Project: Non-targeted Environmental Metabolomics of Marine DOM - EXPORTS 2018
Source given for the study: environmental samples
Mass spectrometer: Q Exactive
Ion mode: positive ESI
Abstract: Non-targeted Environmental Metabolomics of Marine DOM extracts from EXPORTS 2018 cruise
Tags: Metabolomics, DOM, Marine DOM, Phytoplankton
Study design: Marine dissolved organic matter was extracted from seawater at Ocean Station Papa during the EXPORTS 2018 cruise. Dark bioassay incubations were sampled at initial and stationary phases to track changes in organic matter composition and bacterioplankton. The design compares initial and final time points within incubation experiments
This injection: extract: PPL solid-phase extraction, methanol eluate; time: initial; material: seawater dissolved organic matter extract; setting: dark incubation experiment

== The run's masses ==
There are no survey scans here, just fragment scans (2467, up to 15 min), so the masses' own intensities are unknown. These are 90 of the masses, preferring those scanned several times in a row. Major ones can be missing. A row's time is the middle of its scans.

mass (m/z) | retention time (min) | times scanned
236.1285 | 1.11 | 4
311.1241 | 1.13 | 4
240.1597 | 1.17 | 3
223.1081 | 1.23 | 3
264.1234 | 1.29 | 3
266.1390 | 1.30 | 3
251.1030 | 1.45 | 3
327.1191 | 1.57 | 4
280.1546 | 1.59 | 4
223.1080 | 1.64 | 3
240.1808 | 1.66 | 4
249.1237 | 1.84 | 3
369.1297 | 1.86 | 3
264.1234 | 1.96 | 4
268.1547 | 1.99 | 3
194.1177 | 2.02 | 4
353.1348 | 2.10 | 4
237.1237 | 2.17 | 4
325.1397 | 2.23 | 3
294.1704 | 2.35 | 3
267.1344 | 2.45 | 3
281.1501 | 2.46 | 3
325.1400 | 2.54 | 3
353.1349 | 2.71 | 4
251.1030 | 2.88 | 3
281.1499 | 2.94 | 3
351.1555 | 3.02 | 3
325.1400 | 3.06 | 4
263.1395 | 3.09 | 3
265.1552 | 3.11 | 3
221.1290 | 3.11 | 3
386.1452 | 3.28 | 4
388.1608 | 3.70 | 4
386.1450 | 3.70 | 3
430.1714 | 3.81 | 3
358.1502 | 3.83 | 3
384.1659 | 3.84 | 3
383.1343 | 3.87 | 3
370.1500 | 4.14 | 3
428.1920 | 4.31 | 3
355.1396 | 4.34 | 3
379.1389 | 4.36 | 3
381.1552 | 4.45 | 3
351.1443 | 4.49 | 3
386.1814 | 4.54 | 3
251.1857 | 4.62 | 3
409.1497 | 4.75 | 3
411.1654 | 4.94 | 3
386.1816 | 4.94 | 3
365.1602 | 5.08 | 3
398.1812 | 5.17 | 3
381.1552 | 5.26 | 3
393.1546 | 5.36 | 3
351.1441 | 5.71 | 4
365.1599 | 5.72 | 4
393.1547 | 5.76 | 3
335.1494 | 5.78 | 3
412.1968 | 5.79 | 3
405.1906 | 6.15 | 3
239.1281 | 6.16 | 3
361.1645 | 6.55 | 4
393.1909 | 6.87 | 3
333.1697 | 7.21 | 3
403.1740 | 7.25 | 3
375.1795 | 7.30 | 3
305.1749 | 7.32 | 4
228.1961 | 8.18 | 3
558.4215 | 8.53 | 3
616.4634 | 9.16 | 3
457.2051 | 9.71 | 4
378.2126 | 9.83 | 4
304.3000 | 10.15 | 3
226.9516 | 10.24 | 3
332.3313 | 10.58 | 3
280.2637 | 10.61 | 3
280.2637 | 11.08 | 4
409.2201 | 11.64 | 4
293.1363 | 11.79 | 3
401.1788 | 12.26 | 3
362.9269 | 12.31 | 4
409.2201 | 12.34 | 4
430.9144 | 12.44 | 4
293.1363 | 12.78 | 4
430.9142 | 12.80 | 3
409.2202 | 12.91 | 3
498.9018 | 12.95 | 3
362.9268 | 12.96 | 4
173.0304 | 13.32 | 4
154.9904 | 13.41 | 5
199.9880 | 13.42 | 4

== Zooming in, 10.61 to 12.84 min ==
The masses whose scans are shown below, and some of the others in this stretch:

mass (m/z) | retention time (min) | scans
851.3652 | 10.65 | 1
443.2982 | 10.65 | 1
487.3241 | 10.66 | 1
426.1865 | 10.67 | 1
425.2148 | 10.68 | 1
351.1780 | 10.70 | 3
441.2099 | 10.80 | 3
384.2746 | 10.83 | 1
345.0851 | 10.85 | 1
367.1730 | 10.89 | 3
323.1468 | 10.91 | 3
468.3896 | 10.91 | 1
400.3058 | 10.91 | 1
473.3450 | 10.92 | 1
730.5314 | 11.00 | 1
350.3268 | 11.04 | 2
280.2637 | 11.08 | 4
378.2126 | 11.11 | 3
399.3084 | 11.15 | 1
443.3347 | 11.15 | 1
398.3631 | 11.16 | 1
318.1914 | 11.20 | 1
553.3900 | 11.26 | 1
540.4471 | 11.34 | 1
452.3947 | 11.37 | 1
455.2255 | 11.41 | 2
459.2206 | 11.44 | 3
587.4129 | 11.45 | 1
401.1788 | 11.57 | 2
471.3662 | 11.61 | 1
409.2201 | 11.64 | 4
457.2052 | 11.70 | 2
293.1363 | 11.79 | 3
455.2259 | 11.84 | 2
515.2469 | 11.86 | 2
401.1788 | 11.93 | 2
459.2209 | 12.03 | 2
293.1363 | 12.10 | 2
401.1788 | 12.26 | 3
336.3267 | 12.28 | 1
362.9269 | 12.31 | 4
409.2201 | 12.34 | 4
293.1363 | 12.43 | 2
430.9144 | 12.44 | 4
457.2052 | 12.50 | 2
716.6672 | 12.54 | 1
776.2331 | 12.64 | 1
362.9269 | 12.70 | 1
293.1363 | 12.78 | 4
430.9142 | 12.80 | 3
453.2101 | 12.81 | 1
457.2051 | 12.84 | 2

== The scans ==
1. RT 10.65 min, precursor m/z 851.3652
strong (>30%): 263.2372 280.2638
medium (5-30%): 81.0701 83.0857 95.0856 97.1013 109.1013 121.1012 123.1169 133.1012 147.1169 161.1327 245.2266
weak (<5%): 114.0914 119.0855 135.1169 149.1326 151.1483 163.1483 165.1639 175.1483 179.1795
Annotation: Fragments with one fitting formula: 161.1327 C12H17+, 147.1169 C11H15+, 133.1012 C10H13+, 123.1169 C9H15+, 121.1012 C9H13+, 109.1013 C8H13+, 97.1013 C7H13+, 95.0856 C7H11+, 83.0857 C6H11+, 81.0701 C6H9+.

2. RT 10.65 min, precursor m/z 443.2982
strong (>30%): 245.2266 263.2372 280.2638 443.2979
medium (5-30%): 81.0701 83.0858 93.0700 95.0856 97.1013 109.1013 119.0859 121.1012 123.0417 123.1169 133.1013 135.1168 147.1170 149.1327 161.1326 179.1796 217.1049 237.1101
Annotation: The ion is C22H44NaO7+. Another ion of the same compound would help confirm this.

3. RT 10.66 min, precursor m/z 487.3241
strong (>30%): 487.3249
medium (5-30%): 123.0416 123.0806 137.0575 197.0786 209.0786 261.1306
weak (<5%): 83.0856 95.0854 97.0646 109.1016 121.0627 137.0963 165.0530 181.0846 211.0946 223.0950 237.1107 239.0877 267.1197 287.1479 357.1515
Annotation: Ion formula probably C24H48NaO8+.
Peak formulas, by exact mass:
- 83.0856 C6H11+
- 95.0854 C7H11+
- 97.0646 C6H9O+
- 109.1016 C8H13+
- 121.0627 C6H10NaO+
- 123.0416 C5H8NaO2+
- 137.0575 C6H10NaO2+
- 137.0963 C9H13O+
- 181.0846 C8H14NaO3+
- 197.0786 C8H14NaO4+
- 211.0946 C9H16NaO4+
- 261.1306 C10H22NaO6+
- 487.3249 C24H48NaO8+ (precursor)

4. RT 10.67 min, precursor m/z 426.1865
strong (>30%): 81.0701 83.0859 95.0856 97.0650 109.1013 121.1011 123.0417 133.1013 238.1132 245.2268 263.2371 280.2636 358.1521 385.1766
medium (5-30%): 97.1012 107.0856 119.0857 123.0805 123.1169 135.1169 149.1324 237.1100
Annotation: Fragments with one fitting formula: 149.1324 C11H17+, 135.1169 C10H15+, 133.1013 C10H13+, 123.1169 C9H15+, 121.1011 C9H13+, 119.0857 C9H11+, 109.1013 C8H13+, 107.0856 C8H11+, 97.1012 C7H13+, 97.0650 C6H9O+, 95.0856 C7H11+, 83.0859 C6H11+, 81.0701 C6H9+.

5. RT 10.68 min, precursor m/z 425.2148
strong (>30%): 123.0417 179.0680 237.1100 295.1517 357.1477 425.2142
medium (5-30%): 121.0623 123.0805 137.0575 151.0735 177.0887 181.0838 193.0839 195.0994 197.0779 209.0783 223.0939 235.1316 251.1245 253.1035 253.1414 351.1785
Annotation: Ion C20H34NaO8+, likely [M+Na]+ of C20H34O8; structure open.
Peak formulas, by exact mass:
- 121.0623 C6H10NaO+
- 123.0417 C5H8NaO2+
- 137.0575 C6H10NaO2+
- 151.0735 C7H12NaO2+
- 177.0887 C9H14NaO2+
- 179.0680 C8H12NaO3+
- 181.0838 C8H14NaO3+
- 193.0839 C9H14NaO3+
- 195.0994 C9H16NaO3+
- 197.0779 C8H14NaO4+
- 209.0783 C9H14NaO4+
- 223.0939 C10H16NaO4+
- 235.1316 C12H20NaO3+ (C8H14O5 lost)
- 237.1100 C11H18NaO4+ (C9H16O4 lost)
- 253.1414 C12H22NaO4+ (C8H12O4 lost)
- 295.1517 C14H24NaO5+ (C6H10O3 lost)
- 351.1785 C17H28NaO6+ (C3H6O2 lost)
- 425.2142 C20H34NaO8+ (precursor)

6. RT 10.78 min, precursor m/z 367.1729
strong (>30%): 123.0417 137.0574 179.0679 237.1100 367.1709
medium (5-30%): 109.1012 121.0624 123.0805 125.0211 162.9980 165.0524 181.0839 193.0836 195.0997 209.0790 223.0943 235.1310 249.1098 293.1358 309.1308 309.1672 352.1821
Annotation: Ion C17H28NaO7+, likely [M+Na]+ of C17H28O7; structure open.
Peak formulas, by exact mass:
- 109.1012 C8H13+
- 121.0624 C6H10NaO+
- 123.0417 C5H8NaO2+
- 125.0211 C4H6NaO3+
- 137.0574 C6H10NaO2+
- 165.0524 C7H10NaO3+
- 179.0679 C8H12NaO3+ (C9H16O4 lost)
- 181.0839 C8H14NaO3+ (C9H14O4 lost)
- 193.0836 C9H14NaO3+ (C8H14O4 lost)
- 195.0997 C9H16NaO3+ (C8H12O4 lost)
- 209.0790 C9H14NaO4+ (C8H14O3 lost)
- 223.0943 C10H16NaO4+ (C7H12O3 lost)
- 235.1310 C12H20NaO3+ (C5H8O4 lost)
- 237.1100 C11H18NaO4+ (C6H10O3 lost)
- 249.1098 C12H18NaO4+ (C5H10O3 lost)
- 293.1358 C14H22NaO5+ (C3H6O2 lost)
- 309.1308 C14H22NaO6+ (C3H6O lost)
- 309.1672 C15H26NaO5+ (C2H2O2 lost)
- 367.1709 C17H28NaO7+ (precursor)

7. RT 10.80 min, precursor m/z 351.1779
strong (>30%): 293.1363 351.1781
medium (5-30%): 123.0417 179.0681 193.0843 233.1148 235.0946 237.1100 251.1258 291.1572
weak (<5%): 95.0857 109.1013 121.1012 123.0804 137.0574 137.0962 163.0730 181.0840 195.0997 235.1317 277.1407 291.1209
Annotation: Ion C17H28NaO6+, likely [M+Na]+ of C17H28O6; structure open.
Peak formulas, by exact mass:
- 95.0857 C7H11+
- 109.1013 C8H13+
- 123.0417 C5H8NaO2+
- 179.0681 C8H12NaO3+ (C9H16O3 lost)
- 193.0843 C9H14NaO3+ (C8H14O3 lost)
- 233.1148 C12H18NaO3+ (C5H10O3 lost)
- 235.0946 C11H16NaO4+ (C6H12O2 lost)
- 237.1100 C11H18NaO4+ (C6H10O2 lost)
- 251.1258 C12H20NaO4+ (C5H8O2 lost)
- 291.1572 C15H24NaO4+ (C2H4O2 lost)
- 293.1363 C14H22NaO5+ (C3H6O lost)
- 351.1781 C17H28NaO6+ (precursor)

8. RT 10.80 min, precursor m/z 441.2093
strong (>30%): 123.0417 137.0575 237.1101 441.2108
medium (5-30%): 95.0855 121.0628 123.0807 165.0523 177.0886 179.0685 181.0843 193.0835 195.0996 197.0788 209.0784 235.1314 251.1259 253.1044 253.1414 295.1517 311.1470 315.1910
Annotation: Ion C20H34NaO9+, likely [M+Na]+ of C20H34O9; structure open.
Peak formulas, by exact mass:
- 95.0855 C7H11+
- 121.0628 C6H10NaO+
- 123.0417 C5H8NaO2+
- 137.0575 C6H10NaO2+
- 165.0523 C7H10NaO3+
- 177.0886 C9H14NaO2+
- 179.0685 C8H12NaO3+
- 181.0843 C8H14NaO3+
- 193.0835 C9H14NaO3+
- 195.0996 C9H16NaO3+
- 197.0788 C8H14NaO4+
- 209.0784 C9H14NaO4+
- 235.1314 C12H20NaO3+
- 237.1101 C11H18NaO4+
- 251.1259 C12H20NaO4+ (C8H14O5 lost)
- 253.1044 C11H18NaO5+ (C9H16O4 lost)
- 253.1414 C12H22NaO4+ (C8H12O5 lost)
- 295.1517 C14H24NaO5+ (C6H10O4 lost)
- 311.1470 C14H24NaO6+ (C6H10O3 lost)
- 441.2108 C20H34NaO9+ (precursor)

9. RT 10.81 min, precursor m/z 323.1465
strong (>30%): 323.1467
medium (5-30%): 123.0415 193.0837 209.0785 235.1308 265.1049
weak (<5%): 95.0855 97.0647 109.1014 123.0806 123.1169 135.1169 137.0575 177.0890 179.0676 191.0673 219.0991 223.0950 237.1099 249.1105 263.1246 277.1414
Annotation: Ion C15H24NaO6+, likely [M+Na]+ of C15H24O6; structure open.
Peak formulas, by exact mass:
- 95.0855 C7H11+
- 97.0647 C6H9O+
- 109.1014 C8H13+
- 123.0415 C5H8NaO2+
- 123.1169 C9H15+
- 135.1169 C10H15+ (C5H9NaO6 lost)
- 137.0575 C6H10NaO2+ (C9H14O4 lost)
- 177.0890 C9H14NaO2+ (C6H10O4 lost)
- 179.0676 C8H12NaO3+ (C7H12O3 lost)
- 191.0673 C9H12NaO3+ (C6H12O3 lost)
- 193.0837 C9H14NaO3+ (C6H10O3 lost)
- 209.0785 C9H14NaO4+ (C6H10O2 lost)
- 219.0991 C11H16NaO3+ (C4H8O3 lost)
- 223.0950 C10H16NaO4+ (C5H8O2 lost)
- 235.1308 C12H20NaO3+ (C3H4O3 lost)
- 237.1099 C11H18NaO4+ (C4H6O2 lost)
- 249.1105 C12H18NaO4+ (C3H6O2 lost)
- 265.1049 C12H18NaO5+ (C3H6O lost)
- 277.1414 C14H22NaO4+ (CH2O2 lost)
- 323.1467 C15H24NaO6+ (precursor)

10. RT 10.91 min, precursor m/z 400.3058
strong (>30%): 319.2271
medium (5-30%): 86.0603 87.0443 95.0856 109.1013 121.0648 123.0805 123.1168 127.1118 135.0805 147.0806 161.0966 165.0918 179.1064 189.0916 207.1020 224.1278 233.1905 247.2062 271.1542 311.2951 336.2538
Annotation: Ion formula probably C22H42NO5+. A better scan would help confirm this.
Peak formulas, by exact mass:
- 87.0443 C4H7O2+
- 95.0856 C7H11+
- 109.1013 C8H13+
- 121.0648 C8H9O+
- 123.1168 C9H15+
- 127.1118 C8H15O+
- 135.0805 C9H11O+
- 147.0806 C10H11O+
- 161.0966 C11H13O+
- 165.0918 C10H13O2+
- 179.1064 C11H15O2+
- 189.0916 C12H13O2+
- 207.1020 C12H15O3+
- 271.1542 C14H23O5+ (C8H19N lost)
- 311.2951 C20H39O2+ (C2H3NO3 lost)
- 319.2271 C20H31O3+
- 336.2538 C20H34NO3+

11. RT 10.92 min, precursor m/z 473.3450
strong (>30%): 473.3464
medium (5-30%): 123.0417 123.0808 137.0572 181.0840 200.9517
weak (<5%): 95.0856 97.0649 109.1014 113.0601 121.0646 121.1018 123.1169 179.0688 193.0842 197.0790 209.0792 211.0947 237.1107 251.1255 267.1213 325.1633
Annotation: Ion C24H50NaO7+, likely [M+Na]+ of C24H50O7; structure open. Another ion of the same compound would help confirm this.
Peak formulas, by exact mass:
- 95.0856 C7H11+
- 97.0649 C6H9O+
- 109.1014 C8H13+
- 113.0601 C6H9O2+
- 121.0646 C8H9O+
- 121.1018 C9H13+
- 123.1169 C9H15+
- 473.3464 C24H50NaO7+ (precursor)

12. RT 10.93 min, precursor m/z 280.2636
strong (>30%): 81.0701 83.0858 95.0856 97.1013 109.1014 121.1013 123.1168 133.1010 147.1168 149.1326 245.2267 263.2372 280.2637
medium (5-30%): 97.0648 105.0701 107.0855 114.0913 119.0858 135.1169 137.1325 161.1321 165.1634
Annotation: Probably FA 18:2 amide, C18H33NO, as [M+H]+.
Peak formulas, by exact mass:
- 81.0701 C6H9+ (C12H25NO lost)
- 83.0858 C6H11+ (C12H23NO lost)
- 95.0856 C7H11+ (C11H23NO lost)
- 97.0648 C6H9O+ (C12H25N lost)
- 97.1013 C7H13+ (C11H21NO lost)
- 105.0701 C8H9+
- 107.0855 C8H11+ (C10H23NO lost)
- 109.1014 C8H13+ (C10H21NO lost)
- 114.0913 C6H12NO+ (C12H22 lost)
- 119.0858 C9H11+
- 121.1013 C9H13+ (C9H21NO lost)
- 123.1168 C9H15+ (C9H19NO lost)
- 133.1010 C10H13+
- 135.1169 C10H15+ (C8H19NO lost)
- 137.1325 C10H17+ (C8H17NO lost)
- 147.1168 C11H15+
- 149.1326 C11H17+ (C7H17NO lost)
- 165.1634 C12H21+ (C6H13NO lost)
- 245.2267 C18H29+ (H2O + NH3 lost)
- 263.2372 C18H31O+ (NH3 lost)
- 280.2637 C18H34NO+ (precursor)

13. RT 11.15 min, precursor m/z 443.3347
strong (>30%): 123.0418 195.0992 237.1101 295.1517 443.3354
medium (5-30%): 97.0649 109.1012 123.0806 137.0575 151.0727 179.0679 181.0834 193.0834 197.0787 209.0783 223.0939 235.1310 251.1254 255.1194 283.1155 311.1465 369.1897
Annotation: Ion formula probably C23H48NaO6+. Another ion of the same compound would help confirm this.
Peak formulas, by exact mass:
- 97.0649 C6H9O+
- 109.1012 C8H13+
- 443.3354 C23H48NaO6+ (precursor)

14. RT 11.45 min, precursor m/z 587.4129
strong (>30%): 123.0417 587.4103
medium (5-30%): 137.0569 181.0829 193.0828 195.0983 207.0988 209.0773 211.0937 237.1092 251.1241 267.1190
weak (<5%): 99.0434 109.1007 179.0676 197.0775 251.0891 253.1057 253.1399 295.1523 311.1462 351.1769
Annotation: No annotation.

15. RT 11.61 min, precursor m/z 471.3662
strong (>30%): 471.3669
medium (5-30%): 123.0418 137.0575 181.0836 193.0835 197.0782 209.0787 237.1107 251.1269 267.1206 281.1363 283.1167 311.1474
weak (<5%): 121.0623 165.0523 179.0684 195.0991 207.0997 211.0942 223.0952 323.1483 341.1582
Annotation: Ion C25H52NaO6+, likely [M+Na]+ of C25H52O6; structure open. Another ion of the same compound would help confirm this.

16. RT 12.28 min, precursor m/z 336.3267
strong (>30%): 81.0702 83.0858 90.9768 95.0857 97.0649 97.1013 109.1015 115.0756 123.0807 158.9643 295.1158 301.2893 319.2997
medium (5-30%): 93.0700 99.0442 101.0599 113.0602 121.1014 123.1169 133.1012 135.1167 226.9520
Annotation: The ion is C22H42NO+.
Peak formulas, by exact mass:
- 81.0702 C6H9+
- 83.0858 C6H11+
- 93.0700 C7H9+
- 95.0857 C7H11+
- 97.0649 C6H9O+
- 97.1013 C7H13+
- 109.1015 C8H13+
- 121.1014 C9H13+
- 123.1169 C9H15+
- 133.1012 C10H13+
- 135.1167 C10H15+
- 301.2893 C22H37+ (H2O + NH3 lost)
- 319.2997 C22H39O+ (NH3 lost)

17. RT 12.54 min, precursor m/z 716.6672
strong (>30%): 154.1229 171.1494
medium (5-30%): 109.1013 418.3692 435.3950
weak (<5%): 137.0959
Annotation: Fragments with one fitting formula: 171.1494 C9H19N2O+, 154.1229 C9H16NO+, 109.1013 C8H13+. Formula candidates: C45H86N3O3+ 0.43.

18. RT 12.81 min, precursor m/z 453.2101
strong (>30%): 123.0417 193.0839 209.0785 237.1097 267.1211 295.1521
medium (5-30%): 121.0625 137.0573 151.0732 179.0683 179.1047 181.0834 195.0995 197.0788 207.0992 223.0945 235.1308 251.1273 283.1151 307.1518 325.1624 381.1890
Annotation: Ion C21H34NaO9+, likely [M+Na]+ of C21H34O9; structure open.
Peak formulas, by exact mass:
- 121.0625 C6H10NaO+
- 123.0417 C5H8NaO2+
- 137.0573 C6H10NaO2+
- 151.0732 C7H12NaO2+
- 179.0683 C8H12NaO3+
- 179.1047 C9H16NaO2+
- 181.0834 C8H14NaO3+
- 193.0839 C9H14NaO3+
- 195.0995 C9H16NaO3+
- 197.0788 C8H14NaO4+
- 207.0992 C10H16NaO3+
- 209.0785 C9H14NaO4+
- 223.0945 C10H16NaO4+
- 235.1308 C12H20NaO3+
- 237.1097 C11H18NaO4+
- 251.1273 C14H19O4+
- 267.1211 C12H20NaO5+ (C9H14O4 lost)
- 283.1151 C12H20NaO6+ (C9H14O3 lost)
- 295.1521 C14H24NaO5+ (C7H10O4 lost)
- 307.1518 C15H24NaO5+ (C6H10O4 lost)
- 325.1624 C15H26NaO6+ (C6H8O3 lost)
- 381.1890 C18H30NaO7+ (C3H4O2 lost)

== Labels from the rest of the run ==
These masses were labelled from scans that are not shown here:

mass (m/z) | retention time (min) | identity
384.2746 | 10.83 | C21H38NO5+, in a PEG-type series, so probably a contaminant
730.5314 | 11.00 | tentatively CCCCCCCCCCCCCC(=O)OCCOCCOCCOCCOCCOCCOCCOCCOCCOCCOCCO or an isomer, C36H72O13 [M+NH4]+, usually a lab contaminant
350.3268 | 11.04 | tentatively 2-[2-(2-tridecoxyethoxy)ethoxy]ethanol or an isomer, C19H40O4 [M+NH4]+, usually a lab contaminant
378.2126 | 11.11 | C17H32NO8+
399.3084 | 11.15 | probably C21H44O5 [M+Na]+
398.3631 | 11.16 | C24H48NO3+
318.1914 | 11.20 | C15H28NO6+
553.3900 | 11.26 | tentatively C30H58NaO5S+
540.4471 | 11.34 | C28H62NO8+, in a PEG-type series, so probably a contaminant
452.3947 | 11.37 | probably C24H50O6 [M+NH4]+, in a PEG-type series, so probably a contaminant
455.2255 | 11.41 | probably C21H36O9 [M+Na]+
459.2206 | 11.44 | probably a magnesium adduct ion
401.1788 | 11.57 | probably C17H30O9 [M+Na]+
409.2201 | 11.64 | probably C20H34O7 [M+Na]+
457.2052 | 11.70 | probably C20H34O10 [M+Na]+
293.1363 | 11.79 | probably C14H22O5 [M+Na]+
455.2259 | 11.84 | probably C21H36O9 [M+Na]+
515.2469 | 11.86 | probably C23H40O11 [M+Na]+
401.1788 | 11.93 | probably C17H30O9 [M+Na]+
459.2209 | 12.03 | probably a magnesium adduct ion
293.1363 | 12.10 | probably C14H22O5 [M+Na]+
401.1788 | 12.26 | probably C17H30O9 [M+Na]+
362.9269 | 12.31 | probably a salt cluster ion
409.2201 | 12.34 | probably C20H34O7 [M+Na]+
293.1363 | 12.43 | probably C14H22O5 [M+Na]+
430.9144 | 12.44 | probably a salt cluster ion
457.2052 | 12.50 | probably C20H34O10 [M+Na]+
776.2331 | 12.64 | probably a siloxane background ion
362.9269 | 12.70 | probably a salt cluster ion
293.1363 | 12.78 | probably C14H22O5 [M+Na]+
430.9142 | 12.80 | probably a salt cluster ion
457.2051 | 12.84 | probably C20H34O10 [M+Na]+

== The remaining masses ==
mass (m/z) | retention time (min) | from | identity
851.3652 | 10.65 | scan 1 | unassigned
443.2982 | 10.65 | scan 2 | probably C22H44NaO7+
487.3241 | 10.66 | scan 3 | tentatively C24H48NaO8+
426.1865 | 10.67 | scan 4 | unassigned
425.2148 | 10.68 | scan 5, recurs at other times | probably C20H34O8 [M+Na]+ (perhaps background, or a peak's tail)
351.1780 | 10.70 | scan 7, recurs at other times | probably C17H28O6 [M+Na]+ (perhaps background, or a peak's tail)
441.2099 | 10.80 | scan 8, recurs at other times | probably C20H34O9 [M+Na]+ (perhaps background, or a peak's tail)
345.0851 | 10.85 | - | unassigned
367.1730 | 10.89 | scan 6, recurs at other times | probably C17H28O7 [M+Na]+ (perhaps background, or a peak's tail)
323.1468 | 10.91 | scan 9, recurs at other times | probably C15H24O6 [M+Na]+ (perhaps background, or a peak's tail)
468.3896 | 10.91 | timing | probably [M+NH4]+ of the molecule that gives 473.3450 (C24H50O7)
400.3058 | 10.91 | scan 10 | tentatively C22H42NO5+, in a PEG-type series, so probably a contaminant
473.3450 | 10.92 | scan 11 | probably C24H50O7 [M+Na]+
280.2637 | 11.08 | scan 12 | likely FA 18:2 amide, C18H33NO [M+H]+
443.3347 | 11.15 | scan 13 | tentatively C23H48NaO6+
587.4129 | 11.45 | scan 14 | unassigned
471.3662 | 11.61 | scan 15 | probably C25H52O6 [M+Na]+
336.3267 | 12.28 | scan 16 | C22H42NO+
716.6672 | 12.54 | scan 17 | unassigned
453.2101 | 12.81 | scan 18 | probably C21H34O9 [M+Na]+

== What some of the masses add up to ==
- At 10.92 min, 2 masses probably come from one molecule, C24H50O7: 473.3450 [M+Na]+ and 468.3896 [M+NH4]+.